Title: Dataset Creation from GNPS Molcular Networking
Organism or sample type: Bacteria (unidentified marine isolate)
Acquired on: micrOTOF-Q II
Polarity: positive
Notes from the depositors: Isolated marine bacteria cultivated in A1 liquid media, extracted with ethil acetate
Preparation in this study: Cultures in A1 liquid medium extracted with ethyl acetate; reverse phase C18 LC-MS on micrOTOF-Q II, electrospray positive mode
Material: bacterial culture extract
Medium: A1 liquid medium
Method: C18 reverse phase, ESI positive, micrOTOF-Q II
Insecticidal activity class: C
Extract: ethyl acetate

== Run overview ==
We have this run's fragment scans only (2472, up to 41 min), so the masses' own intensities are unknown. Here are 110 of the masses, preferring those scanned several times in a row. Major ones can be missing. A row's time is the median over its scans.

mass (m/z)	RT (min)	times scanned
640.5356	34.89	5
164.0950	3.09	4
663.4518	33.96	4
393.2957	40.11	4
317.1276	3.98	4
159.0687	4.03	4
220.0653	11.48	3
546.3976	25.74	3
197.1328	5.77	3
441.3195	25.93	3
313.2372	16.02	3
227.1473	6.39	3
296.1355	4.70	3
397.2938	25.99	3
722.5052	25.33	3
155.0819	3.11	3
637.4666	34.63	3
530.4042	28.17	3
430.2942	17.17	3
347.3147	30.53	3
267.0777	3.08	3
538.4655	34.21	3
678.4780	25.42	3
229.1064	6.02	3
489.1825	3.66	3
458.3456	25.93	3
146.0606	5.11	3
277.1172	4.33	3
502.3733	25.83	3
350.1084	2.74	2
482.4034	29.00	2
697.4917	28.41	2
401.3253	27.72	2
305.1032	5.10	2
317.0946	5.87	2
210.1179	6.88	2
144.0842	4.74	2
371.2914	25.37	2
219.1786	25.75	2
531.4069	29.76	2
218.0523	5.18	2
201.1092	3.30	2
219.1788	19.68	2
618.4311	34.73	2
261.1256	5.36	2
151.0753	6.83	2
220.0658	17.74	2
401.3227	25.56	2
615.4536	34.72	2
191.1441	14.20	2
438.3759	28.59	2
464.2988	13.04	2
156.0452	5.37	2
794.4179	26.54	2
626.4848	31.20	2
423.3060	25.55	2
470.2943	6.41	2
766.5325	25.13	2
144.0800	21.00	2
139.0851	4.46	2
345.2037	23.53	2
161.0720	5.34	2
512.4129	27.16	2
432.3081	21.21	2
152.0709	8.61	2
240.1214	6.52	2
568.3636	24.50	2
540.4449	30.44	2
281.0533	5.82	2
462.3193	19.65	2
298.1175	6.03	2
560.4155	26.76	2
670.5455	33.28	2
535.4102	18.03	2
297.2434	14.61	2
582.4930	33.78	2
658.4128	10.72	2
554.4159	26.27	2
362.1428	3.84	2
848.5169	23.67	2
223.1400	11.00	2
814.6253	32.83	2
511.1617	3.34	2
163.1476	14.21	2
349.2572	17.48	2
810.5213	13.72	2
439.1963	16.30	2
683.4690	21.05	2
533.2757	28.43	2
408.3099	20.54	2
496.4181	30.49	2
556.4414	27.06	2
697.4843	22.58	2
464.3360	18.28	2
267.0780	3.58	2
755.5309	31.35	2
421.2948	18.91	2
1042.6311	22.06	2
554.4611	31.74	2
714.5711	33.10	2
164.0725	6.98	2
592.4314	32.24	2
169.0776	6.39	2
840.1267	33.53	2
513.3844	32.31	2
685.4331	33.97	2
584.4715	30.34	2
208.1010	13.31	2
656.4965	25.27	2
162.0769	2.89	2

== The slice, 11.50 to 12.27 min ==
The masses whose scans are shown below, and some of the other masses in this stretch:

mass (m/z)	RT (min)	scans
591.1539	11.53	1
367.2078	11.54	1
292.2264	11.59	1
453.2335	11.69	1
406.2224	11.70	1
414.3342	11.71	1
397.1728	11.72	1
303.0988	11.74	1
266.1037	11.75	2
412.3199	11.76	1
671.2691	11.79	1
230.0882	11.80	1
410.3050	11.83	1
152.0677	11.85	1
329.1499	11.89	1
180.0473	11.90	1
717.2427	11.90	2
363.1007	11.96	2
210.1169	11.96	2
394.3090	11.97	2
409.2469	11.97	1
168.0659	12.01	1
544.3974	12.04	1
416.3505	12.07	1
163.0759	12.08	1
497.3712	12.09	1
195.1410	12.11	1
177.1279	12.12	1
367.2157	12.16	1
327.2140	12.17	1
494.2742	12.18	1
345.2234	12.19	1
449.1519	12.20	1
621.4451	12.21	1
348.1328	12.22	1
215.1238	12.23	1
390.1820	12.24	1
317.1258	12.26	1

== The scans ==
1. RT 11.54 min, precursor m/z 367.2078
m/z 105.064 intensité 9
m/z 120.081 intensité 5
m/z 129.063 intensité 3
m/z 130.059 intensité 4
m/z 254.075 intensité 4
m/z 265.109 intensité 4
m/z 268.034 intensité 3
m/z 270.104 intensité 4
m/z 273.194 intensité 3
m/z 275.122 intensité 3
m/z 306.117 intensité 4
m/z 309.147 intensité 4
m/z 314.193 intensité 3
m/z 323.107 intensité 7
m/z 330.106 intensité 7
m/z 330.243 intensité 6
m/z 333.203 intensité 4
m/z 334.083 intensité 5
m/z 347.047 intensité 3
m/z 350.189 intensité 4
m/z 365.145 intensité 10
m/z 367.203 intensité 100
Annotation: Small ions: 105.064 C3H9N2O2+.

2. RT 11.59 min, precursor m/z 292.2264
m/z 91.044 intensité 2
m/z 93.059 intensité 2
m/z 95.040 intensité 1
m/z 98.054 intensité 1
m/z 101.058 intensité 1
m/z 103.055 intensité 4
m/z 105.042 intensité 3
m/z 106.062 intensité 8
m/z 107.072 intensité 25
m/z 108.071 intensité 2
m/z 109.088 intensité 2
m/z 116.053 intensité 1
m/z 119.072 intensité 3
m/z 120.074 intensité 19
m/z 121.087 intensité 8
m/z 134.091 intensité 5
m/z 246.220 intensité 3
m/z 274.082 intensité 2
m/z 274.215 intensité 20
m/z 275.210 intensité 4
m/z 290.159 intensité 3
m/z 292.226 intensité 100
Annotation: The ion is C18H30NO2+.
Peak formulas, by exact mass:
- 101.058 C5H9O2+
- 103.055 C8H7+
- 246.220 C17H28N+ (loss of CH2O2)
- 274.215 C18H28NO+ (loss of H2O)
- 292.226 precursor

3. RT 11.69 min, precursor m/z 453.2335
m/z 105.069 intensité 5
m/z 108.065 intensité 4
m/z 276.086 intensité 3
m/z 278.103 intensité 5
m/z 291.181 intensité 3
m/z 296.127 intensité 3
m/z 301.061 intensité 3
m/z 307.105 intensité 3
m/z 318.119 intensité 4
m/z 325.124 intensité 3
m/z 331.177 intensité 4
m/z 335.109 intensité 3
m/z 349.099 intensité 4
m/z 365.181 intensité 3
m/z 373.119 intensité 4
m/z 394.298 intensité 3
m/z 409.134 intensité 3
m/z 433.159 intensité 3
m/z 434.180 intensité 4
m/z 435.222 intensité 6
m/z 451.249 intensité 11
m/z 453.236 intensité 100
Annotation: Losses from the precursor: H2O to 435.222, C6H10O5 to 291.181.

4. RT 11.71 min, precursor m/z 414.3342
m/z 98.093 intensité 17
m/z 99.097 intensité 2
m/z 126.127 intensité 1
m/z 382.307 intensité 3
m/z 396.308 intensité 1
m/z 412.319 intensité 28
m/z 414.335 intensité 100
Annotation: Ion C27H44NO2+, likely [M+H]+ of C27H43NO2; structure open.

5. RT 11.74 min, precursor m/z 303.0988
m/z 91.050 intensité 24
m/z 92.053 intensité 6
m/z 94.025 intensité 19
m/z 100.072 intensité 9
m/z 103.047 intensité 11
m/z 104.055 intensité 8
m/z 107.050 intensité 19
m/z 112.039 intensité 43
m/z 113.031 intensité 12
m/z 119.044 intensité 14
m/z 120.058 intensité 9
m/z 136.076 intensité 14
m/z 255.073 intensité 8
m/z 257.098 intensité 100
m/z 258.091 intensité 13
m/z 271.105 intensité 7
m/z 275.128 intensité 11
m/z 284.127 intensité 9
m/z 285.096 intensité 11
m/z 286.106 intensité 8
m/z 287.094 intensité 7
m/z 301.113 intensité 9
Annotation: Small ions: 112.039 C5H6NO2+.

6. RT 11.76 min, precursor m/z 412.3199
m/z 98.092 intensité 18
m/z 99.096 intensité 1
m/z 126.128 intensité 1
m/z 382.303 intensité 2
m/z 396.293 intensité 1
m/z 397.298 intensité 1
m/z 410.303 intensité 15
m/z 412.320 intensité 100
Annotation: The ion is C27H42NO2+.

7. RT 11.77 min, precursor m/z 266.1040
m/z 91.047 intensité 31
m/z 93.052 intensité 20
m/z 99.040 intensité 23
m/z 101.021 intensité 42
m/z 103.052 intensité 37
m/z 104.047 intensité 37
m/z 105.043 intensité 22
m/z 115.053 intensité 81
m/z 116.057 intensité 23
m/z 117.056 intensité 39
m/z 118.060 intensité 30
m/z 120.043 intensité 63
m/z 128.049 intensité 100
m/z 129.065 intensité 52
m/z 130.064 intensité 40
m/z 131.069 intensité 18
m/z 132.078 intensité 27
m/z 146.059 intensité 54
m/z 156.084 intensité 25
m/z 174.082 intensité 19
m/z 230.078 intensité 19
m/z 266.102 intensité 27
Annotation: Small ions: 128.049 C9H6N+.

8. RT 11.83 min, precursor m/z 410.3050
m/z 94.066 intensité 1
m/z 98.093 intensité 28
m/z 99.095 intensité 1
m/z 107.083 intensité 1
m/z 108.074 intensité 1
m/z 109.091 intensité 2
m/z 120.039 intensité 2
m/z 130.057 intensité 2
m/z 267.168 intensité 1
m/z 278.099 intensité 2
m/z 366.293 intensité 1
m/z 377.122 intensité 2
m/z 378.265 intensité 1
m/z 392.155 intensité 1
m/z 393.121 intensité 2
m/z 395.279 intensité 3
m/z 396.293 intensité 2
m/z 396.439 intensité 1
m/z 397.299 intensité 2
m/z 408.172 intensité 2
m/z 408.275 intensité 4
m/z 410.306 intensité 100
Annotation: The ion is C27H40NO2+. This scan alone may not settle the call.

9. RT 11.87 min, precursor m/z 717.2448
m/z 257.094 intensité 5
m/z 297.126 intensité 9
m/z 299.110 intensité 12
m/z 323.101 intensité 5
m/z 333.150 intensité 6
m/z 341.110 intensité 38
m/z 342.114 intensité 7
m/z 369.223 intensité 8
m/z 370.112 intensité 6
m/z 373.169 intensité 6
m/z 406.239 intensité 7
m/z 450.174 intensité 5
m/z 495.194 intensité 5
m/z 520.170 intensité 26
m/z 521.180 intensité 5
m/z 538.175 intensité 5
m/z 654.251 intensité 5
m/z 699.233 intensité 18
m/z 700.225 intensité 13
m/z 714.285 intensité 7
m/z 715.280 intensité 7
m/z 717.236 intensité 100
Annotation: Formula candidates: C32H40F3N2O13+, score 0.34; C41H37N2O10+, score 0.19; C34H41N2O15+, score 0.08. Losses from the precursor: H2O to 699.233.

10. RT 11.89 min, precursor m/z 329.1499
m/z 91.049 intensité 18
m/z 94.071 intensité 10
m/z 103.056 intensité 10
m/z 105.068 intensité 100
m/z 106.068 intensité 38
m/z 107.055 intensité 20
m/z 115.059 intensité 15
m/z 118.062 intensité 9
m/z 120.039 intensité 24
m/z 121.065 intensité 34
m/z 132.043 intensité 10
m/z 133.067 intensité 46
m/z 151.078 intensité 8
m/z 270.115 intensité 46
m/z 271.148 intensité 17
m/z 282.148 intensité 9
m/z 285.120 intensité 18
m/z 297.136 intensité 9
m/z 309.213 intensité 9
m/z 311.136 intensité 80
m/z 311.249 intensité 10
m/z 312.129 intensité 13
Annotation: Ion formula probably C18H21N2O4+.
Peak formulas, by exact mass:
- 91.049 C2H7N2O2+
- 105.068 C8H9+
- 121.065 C8H9O+
- 132.043 C8H6NO+
- 285.120 C16H17N2O3+ (loss of C2H4O)
- 311.136 C18H19N2O3+ (loss of H2O)

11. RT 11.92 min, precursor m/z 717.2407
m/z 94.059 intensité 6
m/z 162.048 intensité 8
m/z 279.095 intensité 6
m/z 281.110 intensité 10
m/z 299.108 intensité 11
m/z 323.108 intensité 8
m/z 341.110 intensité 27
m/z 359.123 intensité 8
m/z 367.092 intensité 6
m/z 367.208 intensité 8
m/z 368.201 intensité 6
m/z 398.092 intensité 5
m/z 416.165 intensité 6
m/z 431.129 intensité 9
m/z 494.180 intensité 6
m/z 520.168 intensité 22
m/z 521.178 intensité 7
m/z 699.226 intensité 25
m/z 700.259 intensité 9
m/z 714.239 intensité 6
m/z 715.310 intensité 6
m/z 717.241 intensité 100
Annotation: Formula candidates: C36H37N4O12+, score 0.15. Losses from the precursor: H2O to 699.226.

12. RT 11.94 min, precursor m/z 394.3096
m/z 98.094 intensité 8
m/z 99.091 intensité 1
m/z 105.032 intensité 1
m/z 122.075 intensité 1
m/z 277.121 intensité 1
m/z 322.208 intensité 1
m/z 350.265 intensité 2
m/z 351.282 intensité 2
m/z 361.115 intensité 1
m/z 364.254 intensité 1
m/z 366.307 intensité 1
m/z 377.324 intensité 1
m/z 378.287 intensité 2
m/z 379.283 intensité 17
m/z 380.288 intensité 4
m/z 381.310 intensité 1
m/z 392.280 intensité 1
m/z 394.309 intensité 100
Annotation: Ion formula probably C27H40NO+. This scan alone may not settle the call.
Possible structures for C27H39NO [M+H]+ (probability):
- 0.11 CC1CCC2C(C)C3C(CC4C5CCC6=CC(=O)C=CC6(C)C5CCC43C)N2C1 (in silico)
- 0.89 other

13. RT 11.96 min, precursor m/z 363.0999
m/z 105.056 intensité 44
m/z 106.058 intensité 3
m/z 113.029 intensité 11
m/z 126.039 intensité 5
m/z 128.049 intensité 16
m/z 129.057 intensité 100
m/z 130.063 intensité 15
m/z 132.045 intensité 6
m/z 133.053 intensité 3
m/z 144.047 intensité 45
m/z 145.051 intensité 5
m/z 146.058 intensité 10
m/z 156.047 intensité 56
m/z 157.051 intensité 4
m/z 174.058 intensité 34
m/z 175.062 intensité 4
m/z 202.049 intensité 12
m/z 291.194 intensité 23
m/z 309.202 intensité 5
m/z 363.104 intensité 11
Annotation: Formula candidates: C17H19N2O5S+, score 0.23. Small ions: 128.049 C9H6N+.

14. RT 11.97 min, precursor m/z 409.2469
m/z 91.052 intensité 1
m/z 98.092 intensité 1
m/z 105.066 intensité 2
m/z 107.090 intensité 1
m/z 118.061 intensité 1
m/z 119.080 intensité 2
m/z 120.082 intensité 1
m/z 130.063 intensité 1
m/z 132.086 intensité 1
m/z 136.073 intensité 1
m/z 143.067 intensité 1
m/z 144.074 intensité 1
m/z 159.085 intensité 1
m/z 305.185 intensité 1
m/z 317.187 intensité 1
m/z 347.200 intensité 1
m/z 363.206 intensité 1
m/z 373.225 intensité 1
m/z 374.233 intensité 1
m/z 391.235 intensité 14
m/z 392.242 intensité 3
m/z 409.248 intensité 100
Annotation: Losses from the precursor: H2O to 391.235. Small ions: 144.074 C5H10N3O2+.

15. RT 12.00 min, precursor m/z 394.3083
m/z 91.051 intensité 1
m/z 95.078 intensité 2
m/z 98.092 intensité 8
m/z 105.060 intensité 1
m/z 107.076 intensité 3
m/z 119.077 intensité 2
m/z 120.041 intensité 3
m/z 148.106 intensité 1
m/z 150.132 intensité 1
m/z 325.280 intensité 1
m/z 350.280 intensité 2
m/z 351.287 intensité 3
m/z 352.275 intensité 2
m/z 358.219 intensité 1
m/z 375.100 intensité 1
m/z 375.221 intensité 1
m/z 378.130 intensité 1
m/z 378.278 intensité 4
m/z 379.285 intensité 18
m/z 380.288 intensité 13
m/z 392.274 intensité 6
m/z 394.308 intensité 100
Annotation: Ion formula probably C27H40NO+. This scan alone may not settle the call.

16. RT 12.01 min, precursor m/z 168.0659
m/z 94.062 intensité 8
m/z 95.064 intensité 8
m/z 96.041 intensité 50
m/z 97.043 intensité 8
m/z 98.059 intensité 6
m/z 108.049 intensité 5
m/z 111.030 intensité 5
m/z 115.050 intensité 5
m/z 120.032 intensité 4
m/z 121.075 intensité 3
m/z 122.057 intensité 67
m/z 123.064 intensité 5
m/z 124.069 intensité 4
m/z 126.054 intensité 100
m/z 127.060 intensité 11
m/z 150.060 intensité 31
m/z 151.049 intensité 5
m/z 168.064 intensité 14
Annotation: Ion formula probably C8H10NO3+.

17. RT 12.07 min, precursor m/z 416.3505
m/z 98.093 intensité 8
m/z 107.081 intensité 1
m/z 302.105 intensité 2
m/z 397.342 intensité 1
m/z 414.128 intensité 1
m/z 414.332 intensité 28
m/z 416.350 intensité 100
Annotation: Formula candidates: C27H46NO2+, score 0.18.

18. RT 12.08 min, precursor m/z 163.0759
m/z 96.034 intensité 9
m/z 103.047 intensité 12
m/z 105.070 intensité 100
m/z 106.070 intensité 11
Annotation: The ion is C10H11O2+.
Possible structures for C10H10O2 [M+H]+ (probability):
- 0.15 Safrole, C=CCc1ccc2c(c1)OCO2
- 0.85 other
Peak formulas, by exact mass:
- 105.070 C8H9+ (loss of C2H2O2)

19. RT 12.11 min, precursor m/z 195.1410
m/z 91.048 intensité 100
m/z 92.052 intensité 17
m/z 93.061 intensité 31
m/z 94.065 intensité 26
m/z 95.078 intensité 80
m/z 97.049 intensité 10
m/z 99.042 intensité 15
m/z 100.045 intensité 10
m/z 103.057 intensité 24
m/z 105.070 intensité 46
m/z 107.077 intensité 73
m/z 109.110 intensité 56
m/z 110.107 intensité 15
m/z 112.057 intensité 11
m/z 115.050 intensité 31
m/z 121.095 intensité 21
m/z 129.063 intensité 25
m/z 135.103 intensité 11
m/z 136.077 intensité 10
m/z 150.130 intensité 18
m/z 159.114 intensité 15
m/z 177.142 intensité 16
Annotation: Small ions: 121.095 C4H13N2O2+.

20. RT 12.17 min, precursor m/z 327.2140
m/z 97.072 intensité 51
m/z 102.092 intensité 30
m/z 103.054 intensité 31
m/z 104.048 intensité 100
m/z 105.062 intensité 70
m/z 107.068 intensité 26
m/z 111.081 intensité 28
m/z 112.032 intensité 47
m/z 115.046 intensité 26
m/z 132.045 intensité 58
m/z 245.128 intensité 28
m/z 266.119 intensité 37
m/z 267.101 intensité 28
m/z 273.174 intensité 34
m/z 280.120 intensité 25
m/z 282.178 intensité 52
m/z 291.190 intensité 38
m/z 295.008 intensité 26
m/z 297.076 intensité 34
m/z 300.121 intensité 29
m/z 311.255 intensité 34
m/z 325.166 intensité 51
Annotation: Losses from the precursor: 2 H2O to 291.190. Small ions: 103.054 C8H7+, 102.092 C5H12NO+.

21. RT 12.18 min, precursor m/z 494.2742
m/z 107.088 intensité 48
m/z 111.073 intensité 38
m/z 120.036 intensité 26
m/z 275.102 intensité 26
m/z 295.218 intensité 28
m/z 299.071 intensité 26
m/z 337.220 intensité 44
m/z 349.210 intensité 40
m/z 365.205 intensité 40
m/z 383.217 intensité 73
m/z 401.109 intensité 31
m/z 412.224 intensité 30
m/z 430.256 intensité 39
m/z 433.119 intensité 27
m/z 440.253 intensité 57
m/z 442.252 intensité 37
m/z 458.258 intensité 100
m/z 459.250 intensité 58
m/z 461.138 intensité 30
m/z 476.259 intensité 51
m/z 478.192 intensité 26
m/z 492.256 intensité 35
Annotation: Ion formula probably C26H40NO8+.

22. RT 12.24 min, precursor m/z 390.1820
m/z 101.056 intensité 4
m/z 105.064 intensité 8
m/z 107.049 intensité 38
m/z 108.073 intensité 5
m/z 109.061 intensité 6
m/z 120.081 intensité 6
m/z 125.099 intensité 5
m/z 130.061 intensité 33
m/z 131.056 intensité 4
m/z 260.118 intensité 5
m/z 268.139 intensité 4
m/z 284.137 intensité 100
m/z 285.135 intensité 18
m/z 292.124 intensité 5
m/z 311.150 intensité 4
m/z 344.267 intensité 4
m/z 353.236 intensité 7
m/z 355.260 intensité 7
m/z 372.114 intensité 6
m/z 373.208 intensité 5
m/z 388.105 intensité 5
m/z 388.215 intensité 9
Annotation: Formula candidates: C23H24N3O3+, score 0.25. Small ions: 120.081 C8H10N+, 105.064 C3H9N2O2+.

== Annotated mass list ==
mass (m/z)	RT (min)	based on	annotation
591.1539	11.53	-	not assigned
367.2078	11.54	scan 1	not assigned
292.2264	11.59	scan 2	C18H30NO2+
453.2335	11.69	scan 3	not assigned
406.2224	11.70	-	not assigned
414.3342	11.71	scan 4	probably C27H43NO2 [M+H]+
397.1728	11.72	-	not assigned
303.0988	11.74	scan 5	not assigned
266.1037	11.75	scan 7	not assigned
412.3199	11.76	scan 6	probably C27H42NO2+
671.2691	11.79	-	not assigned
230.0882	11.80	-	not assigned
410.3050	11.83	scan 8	probably C27H40NO2+
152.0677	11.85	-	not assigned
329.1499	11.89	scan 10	tentatively C18H21N2O4+
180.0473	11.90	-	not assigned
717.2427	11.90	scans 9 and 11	not assigned
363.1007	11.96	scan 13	not assigned
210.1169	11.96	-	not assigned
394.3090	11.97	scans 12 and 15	tentatively C27H40NO+
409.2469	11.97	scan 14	not assigned
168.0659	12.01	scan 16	tentatively C8H10NO3+
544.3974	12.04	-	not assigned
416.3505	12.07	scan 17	not assigned
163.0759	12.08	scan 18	C10H11O2+
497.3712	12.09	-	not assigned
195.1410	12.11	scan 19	not assigned
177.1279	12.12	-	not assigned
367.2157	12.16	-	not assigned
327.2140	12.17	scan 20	not assigned
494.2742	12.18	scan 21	tentatively C26H40NO8+
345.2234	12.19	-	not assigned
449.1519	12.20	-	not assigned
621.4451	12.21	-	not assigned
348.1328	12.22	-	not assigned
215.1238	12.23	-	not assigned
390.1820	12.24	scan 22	not assigned
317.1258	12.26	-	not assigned